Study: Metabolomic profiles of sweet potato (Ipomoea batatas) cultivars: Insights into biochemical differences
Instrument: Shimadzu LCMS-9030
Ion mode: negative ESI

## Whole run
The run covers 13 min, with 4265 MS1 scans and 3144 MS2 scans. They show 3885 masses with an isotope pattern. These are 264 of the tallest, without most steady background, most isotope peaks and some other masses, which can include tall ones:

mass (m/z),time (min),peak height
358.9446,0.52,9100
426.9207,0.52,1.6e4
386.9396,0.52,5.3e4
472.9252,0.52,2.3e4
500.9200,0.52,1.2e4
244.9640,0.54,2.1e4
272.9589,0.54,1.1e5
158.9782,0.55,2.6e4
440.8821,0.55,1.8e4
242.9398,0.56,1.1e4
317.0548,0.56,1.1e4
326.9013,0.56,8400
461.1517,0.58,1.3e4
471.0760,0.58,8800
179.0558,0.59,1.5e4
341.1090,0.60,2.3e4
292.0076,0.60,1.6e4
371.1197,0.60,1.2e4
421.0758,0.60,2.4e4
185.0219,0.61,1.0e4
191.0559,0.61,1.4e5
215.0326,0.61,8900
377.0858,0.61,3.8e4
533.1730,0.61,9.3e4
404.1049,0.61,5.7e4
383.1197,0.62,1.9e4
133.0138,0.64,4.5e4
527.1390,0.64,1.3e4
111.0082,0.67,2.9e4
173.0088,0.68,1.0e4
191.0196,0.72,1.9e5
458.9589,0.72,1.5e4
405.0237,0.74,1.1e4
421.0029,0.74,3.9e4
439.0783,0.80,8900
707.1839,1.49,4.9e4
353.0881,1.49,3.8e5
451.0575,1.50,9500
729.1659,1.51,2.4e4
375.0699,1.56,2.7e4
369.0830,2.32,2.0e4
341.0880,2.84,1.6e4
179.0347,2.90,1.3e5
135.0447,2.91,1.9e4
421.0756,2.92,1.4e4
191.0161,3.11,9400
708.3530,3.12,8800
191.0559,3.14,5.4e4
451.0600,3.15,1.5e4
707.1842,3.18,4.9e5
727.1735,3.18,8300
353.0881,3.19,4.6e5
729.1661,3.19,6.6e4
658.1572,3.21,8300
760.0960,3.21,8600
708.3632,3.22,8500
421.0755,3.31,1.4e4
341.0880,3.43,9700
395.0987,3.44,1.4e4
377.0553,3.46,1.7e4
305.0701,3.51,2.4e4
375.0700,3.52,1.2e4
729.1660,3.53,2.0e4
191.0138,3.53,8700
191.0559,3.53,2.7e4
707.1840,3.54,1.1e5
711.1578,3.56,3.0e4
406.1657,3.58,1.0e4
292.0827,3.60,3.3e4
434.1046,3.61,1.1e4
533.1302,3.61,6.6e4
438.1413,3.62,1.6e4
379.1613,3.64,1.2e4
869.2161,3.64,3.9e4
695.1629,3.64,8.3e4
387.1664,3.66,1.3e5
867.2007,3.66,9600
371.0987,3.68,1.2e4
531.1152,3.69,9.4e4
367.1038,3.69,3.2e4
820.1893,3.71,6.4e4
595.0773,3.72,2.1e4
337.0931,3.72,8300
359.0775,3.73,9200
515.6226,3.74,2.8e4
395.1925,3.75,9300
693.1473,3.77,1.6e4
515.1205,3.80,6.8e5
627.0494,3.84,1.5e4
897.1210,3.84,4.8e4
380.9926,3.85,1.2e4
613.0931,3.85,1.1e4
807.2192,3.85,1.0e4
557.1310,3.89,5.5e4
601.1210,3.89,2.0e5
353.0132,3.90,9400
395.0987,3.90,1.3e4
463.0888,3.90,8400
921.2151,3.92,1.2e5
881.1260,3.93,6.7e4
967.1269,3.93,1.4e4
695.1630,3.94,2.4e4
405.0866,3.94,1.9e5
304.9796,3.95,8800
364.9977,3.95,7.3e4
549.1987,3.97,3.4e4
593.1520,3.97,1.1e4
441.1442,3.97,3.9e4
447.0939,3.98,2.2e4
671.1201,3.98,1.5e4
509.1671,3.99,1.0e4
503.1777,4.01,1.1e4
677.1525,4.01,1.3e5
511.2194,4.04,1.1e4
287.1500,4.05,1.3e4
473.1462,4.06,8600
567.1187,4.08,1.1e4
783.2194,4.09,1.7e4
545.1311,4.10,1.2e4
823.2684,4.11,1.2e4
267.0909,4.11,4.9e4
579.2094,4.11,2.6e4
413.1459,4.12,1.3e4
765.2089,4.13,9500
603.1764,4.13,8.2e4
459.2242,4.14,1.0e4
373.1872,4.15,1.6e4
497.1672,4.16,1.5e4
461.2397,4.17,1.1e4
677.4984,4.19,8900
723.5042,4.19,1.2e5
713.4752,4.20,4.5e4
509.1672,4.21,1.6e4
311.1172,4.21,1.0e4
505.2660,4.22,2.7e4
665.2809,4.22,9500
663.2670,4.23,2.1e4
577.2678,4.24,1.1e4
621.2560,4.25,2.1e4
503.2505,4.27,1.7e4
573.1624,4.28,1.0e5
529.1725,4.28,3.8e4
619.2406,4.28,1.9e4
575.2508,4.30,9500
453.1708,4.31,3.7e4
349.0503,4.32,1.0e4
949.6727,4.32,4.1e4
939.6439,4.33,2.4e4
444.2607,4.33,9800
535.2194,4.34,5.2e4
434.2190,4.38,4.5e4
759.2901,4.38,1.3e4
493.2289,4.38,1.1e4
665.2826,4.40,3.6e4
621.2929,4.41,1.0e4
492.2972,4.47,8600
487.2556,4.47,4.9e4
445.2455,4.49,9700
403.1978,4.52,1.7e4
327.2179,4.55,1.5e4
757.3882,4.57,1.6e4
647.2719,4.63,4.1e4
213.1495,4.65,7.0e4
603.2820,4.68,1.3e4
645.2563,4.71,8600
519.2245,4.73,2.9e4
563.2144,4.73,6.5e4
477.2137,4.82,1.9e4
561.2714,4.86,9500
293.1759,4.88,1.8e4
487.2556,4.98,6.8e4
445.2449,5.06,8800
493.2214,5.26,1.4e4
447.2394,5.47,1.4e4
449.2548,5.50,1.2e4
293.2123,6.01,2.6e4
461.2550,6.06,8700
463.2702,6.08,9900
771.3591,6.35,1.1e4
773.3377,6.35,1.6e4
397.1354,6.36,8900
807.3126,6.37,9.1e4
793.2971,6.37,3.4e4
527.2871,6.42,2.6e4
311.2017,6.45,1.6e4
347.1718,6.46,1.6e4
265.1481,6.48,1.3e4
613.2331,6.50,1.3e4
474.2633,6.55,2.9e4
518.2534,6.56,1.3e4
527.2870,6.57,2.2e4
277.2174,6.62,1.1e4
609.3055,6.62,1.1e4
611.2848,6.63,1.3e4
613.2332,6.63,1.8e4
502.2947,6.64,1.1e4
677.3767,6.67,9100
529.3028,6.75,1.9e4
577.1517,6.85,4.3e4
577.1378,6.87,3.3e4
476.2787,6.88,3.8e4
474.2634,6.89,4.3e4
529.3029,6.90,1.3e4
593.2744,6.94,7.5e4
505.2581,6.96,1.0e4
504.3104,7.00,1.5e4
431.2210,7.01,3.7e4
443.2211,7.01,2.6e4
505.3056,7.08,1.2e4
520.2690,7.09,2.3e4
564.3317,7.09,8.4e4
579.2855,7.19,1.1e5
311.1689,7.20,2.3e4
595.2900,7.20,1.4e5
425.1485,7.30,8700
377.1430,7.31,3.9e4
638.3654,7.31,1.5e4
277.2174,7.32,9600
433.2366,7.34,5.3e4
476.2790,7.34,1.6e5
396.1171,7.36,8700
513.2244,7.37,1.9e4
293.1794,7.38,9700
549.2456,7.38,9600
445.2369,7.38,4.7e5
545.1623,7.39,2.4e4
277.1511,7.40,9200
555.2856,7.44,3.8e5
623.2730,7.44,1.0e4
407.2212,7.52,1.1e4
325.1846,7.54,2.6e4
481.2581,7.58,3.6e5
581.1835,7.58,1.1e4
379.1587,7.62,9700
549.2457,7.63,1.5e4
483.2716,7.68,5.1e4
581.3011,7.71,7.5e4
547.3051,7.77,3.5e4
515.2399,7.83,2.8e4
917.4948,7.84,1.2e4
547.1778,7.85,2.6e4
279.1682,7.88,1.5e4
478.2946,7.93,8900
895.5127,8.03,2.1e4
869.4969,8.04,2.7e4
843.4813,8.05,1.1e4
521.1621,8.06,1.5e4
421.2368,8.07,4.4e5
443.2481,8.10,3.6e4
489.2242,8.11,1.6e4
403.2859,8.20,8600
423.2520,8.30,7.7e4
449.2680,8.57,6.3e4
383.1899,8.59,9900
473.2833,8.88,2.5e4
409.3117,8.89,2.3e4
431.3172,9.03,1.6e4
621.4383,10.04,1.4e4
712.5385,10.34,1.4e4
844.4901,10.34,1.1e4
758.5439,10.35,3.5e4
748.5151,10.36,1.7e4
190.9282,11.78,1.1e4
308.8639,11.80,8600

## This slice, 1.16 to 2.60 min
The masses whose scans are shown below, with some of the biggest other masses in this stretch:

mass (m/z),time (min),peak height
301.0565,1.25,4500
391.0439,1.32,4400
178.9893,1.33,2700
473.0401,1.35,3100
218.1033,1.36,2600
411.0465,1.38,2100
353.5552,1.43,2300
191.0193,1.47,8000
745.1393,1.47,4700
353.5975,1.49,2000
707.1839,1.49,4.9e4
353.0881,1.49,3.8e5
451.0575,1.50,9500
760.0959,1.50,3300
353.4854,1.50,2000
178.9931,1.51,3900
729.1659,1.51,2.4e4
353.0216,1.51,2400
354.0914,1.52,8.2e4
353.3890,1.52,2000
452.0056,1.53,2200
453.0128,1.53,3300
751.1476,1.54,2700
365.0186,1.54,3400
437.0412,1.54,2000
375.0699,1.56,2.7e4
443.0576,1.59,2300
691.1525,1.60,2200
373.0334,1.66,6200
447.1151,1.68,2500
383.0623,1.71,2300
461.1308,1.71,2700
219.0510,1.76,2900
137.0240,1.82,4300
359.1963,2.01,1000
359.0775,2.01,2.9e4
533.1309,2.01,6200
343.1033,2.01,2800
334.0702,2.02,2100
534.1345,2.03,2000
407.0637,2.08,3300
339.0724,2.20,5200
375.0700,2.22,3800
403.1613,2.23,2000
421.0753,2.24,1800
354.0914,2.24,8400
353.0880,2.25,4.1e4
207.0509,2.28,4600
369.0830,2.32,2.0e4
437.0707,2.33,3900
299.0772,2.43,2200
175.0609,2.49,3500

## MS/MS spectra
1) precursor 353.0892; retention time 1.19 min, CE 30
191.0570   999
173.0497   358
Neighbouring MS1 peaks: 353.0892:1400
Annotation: The ion is C16H17O9-. A better scan would help confirm this.

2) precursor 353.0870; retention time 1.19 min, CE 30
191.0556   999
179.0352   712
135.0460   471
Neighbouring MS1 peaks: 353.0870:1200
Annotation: Likely Chlorogenic Acid, O=C(C=Cc1ccc(O)c(O)c1)OC1CC(O)(C(=O)O)CC(O)C1O (C16H18O9, [M-H]-).
Ranked candidates for C16H18O9 [M-H]-: Chlorogenic Acid, O=C(C=Cc1ccc(O)c(O)c1)OC1CC(O)(C(=O)O)CC(O)C1O, p=85% | Cryptochlorogenic acid, O=C(C=Cc1ccc(O)c(O)c1)OC1C(O)CC(O)(C(=O)O)CC1O, p=4% | none of these, p=11%
Peaks: 179.0352 = C9H7O4- caffeate | 191.0556 = C7H11O6- quinate

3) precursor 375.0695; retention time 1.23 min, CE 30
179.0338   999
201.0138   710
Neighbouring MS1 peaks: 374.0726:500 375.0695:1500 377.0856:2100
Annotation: Elutes with scan 2, and the two masses fit one molecule, C16H18O9, as [M-H]- there and [M+Na-2H]- here. Likely Chlorogenic Acid, O=C(C=Cc1ccc(O)c(O)c1)OC1CC(O)(C(=O)O)CC(O)C1O (C16H18O9, [M+Na-2H]-). This ion alone may not settle the call.
Peaks: 179.0338 = C9H7O4- caffeate

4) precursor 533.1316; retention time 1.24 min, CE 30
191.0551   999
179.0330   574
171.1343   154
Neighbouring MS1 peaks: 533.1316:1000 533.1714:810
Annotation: C25H25O13-; most likely C25H26O13 as [M-H]-. No structure assigned. A better scan would help confirm this.
Peaks: 191.0551 = C7H11O6-

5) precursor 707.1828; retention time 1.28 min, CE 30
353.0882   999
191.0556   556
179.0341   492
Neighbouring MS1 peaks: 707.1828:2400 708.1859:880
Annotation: Elutes with scan 2, and the two masses fit one molecule, C16H18O9, as [M-H]- there and [2M-H]- here. The ion is then C32H35O18-.
Peaks: 179.0341 = C9H7O4- | 191.0556 = C7H11O6- | 353.0882 = C16H17O9-

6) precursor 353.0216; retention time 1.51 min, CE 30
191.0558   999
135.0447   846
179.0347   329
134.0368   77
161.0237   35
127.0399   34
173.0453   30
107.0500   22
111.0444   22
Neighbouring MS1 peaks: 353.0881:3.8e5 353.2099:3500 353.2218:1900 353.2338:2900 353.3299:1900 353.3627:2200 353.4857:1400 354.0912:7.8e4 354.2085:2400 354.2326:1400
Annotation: Formula candidates: C10H14N2O8PS-, score 0.15. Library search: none. The spectrum may be mixed.

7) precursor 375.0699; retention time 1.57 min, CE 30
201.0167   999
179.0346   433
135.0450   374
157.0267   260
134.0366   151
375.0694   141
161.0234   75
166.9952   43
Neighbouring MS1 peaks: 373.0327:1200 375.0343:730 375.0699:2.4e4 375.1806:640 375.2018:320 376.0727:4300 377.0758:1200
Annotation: This mass peaks at the same time as that of scan 2, and together they fit one molecule, C16H18O9, as [M-H]- there and [M+Na-2H]- here. So this ion is probably C16H16NaO9-.
Peaks: 134.0366 = C8H6O2-• | 135.0450 = C8H7O2- | 157.0267 = C8H6NaO2- | 161.0234 = C9H5O3- | 166.9952 = C5H4NaO5- | 179.0346 = C9H7O4- | 201.0167 = C9H6NaO4- | 375.0694 = precursor

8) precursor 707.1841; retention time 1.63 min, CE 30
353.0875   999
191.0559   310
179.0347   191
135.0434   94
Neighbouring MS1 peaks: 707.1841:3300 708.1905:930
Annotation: This mass peaks at the same time as that of scan 2, and the two masses fit one molecule, C16H18O9, as [M-H]- there and [2M-H]- here. So this ion is probably C32H35O18-.
Peaks: 179.0347 = C9H7O4- | 191.0559 = C7H11O6- | 353.0875 = C16H17O9-

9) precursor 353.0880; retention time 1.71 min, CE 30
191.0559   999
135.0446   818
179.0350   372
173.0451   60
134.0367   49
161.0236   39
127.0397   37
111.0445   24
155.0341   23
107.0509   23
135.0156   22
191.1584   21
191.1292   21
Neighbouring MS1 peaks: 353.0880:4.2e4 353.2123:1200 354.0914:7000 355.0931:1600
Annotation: Chlorogenic Acid, C16H18O9, [M-H]-, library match (level 2). SMILES c1(O)cc(C=CC(=O)OC2CC(O)(C(=O)O)CC(O)C2O)ccc1O.
Peaks: 107.0509 = C7H7O- | 111.0445 = C6H7O2- | 127.0397 = C6H7O3- | 135.0446 = C8H7O2- (*C=Cc1ccc(O)c(O)c1) | 155.0341 = C7H7O4- | 161.0236 = C9H5O3- (*C(=O)C=Cc1ccc(O)c(O)c1) | 173.0451 = C7H9O5- (*C1CC(O)(C(=O)O)CC(O)C1O) | 179.0350 = C9H7O4- caffeate | 191.0559 = C7H11O6- quinate

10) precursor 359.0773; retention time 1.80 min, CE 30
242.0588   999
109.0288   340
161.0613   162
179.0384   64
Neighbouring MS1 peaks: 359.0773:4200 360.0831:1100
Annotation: The ion is C18H15O8-.
Ranked candidates for C18H16O8 [M-H]-: O=C(O)C1Cc2cc(O)c(O)cc2C(c2ccc(O)c(O)c2)C1C(=O)O (in silico), p=7% | O=C(C=C(O)c1ccc(O)cc1)OC(Cc1ccc(O)c(O)c1)C(=O)O, p=6% | O=C(O)C1C(c2ccc(O)c(O)c2)C(C(=O)O)C1c1ccc(O)c(O)c1, p=4% | none of these, p=83%
Peaks: 109.0288 = C6H5O2- | 161.0613 = C10H9O2- | 242.0588 = C14H10O4-•

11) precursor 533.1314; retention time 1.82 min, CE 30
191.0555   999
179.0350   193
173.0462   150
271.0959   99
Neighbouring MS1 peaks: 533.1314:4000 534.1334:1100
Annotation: C25H25O13-; most likely C25H26O13 as [M-H]-. No structure assigned.
Peaks: 173.0462 = C7H9O5- | 179.0350 = C9H7O4- | 191.0555 = C7H11O6-

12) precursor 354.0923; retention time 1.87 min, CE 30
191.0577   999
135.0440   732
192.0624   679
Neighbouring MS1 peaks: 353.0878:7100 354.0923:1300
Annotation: The ion is C16H17O9-. The selected precursor is its M+1 isotope peak.

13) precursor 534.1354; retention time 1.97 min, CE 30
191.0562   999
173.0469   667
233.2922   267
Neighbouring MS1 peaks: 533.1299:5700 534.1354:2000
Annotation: C25H25O13-; most likely C25H26O13 as [M-H]-. No structure assigned. The selected precursor is its M+1 isotope peak.

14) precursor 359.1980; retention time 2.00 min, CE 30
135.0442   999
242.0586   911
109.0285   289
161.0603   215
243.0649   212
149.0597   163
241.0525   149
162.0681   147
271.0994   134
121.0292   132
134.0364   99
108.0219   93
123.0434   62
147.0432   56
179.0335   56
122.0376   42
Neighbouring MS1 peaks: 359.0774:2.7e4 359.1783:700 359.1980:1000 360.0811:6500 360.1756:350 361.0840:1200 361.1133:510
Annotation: C20H27N2O4-; most likely C20H28N2O4 as [M-H]-. No structure assigned. The spectrum may be mixed.
Peaks: 109.0285 = C6H5O2- | 121.0292 = C7H5O2- | 135.0442 = C8H7O2- | 149.0597 = C9H9O2- | 161.0603 = C10H9O2- | 162.0681 = C10H10O2-• | 242.0586 = C14H10O4-• | 243.0649 = C14H11O4-

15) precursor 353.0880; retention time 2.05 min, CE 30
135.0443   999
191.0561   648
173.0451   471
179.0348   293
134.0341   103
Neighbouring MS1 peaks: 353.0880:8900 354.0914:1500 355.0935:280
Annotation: The ion is C16H17O9-. Class: Cinnamic acids and derivatives.
Peaks: 135.0443 = C8H7O2- | 173.0451 = C7H9O5- | 179.0348 = C9H7O4- | 191.0561 = C7H11O6-

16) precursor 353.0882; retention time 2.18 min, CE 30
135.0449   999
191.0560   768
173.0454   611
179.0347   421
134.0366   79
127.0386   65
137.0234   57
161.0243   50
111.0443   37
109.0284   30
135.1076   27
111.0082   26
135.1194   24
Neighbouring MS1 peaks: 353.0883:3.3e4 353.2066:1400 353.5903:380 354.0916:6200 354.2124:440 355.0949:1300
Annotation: The ion is C16H17O9-.
Peaks: 135.0449 = C8H7O2- | 137.0234 = C7H5O3- | 161.0243 = C9H5O3- | 173.0454 = C7H9O5- | 179.0347 = C9H7O4- | 191.0560 = C7H11O6-

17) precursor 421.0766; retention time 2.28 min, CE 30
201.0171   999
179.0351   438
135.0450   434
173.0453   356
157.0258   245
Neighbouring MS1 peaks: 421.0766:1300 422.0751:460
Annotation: Ion formula probably C17H18NaO11-. This ion alone may not settle the call.
Peaks: 135.0450 = C8H7O2- | 173.0453 = C7H9O5- | 179.0351 = C9H7O4- | 201.0171 = C9H6NaO4-

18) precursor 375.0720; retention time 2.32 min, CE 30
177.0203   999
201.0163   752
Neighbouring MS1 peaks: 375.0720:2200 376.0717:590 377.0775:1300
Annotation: The ion is C16H16NaO9-. This ion alone may not settle the call.

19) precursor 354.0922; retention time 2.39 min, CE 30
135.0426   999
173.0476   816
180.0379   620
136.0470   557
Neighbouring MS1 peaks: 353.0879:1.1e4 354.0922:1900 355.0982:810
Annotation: Ion formula probably C16H17O9-. The selected precursor is its M+1 isotope peak.

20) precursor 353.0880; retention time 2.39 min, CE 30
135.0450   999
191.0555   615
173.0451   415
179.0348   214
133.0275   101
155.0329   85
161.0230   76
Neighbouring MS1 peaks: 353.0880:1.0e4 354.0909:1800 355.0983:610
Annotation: The ion is C16H17O9-.
Peaks: 135.0450 = C8H7O2- | 173.0451 = C7H9O5- | 179.0348 = C9H7O4- | 191.0555 = C7H11O6-

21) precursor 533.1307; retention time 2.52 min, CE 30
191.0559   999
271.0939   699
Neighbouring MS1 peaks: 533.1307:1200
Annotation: Ion formula probably C25H25O13-.
Peaks: 191.0559 = C7H11O6-

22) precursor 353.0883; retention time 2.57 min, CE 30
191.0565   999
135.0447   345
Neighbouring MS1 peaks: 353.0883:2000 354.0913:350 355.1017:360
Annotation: Likely Chlorogenic Acid, O=C(C=Cc1ccc(O)c(O)c1)OC1CC(O)(C(=O)O)CC(O)C1O (C16H18O9, [M-H]-). Class: Organooxygen compounds.
Ranked candidates for C16H18O9 [M-H]-: Chlorogenic Acid, O=C(C=Cc1ccc(O)c(O)c1)OC1CC(O)(C(=O)O)CC(O)C1O, p=87% | none of these, p=13%
Peaks: 135.0447 = C8H7O2- (*C=Cc1ccc(O)c(O)c1) | 191.0565 = C7H11O6- quinate

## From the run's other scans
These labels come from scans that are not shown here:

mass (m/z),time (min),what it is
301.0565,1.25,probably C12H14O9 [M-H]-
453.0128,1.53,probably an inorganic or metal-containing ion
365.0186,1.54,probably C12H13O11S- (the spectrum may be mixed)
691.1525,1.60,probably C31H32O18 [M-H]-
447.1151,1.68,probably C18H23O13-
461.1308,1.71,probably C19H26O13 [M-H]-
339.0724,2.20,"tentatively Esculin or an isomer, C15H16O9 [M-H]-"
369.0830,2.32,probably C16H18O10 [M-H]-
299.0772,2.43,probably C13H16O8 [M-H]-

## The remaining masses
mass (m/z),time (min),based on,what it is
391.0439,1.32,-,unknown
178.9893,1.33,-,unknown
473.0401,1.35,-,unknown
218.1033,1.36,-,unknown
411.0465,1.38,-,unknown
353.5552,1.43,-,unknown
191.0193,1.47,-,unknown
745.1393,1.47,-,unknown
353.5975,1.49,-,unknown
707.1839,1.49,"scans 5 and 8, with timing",probably [2M-H]- of the molecule that gives 353.0881 (likely Chlorogenic Acid)
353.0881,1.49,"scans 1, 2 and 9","likely Chlorogenic Acid, C16H18O9 [M-H]-"
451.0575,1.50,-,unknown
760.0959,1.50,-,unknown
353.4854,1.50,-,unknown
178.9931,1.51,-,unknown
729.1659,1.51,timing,probably [2M+Na-2H]- of the molecule that gives 353.0881 (likely Chlorogenic Acid)
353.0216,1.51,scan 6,unknown
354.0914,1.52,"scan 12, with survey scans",probably an isotope peak of 353.0881
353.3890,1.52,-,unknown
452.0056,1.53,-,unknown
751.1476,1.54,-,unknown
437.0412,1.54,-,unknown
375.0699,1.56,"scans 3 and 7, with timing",probably [M+Na-2H]- of the molecule that gives 353.0881 (likely Chlorogenic Acid)
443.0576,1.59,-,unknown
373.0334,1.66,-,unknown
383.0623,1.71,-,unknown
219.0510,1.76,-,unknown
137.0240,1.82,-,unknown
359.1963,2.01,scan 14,probably C20H28N2O4 [M-H]- (the spectrum may be mixed)
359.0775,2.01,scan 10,C18H15O8-
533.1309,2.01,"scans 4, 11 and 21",probably C25H26O13 [M-H]-
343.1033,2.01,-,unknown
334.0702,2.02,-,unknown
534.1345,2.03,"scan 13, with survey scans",probably an isotope peak of 533.1309
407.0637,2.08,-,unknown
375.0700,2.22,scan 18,probably C16H16NaO9-
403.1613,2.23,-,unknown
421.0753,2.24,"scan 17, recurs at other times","tentatively C17H18NaO11- (perhaps background, or a peak's tail)"
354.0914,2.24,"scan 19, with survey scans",probably an isotope peak of 353.0880
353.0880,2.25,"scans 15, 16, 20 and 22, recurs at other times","likely Chlorogenic Acid, C16H18O9 [M-H]- (perhaps background, or a peak's tail)"
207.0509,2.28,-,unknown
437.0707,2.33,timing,probably [M-H+HCOONa]- of the molecule that gives 369.0830 (C16H18O10)
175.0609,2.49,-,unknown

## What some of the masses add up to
- At 1.49 min, 4 masses probably come from one molecule, likely Chlorogenic Acid (C16H18O9): 353.0881 [M-H]-, 375.0699 [M+Na-2H]-, 707.1839 [2M-H]- and 729.1659 [2M+Na-2H]-.
- At 2.32 min, 2 masses probably come from one molecule, C16H18O10: 369.0830 [M-H]- and 437.0707 [M-H+HCOONa]-.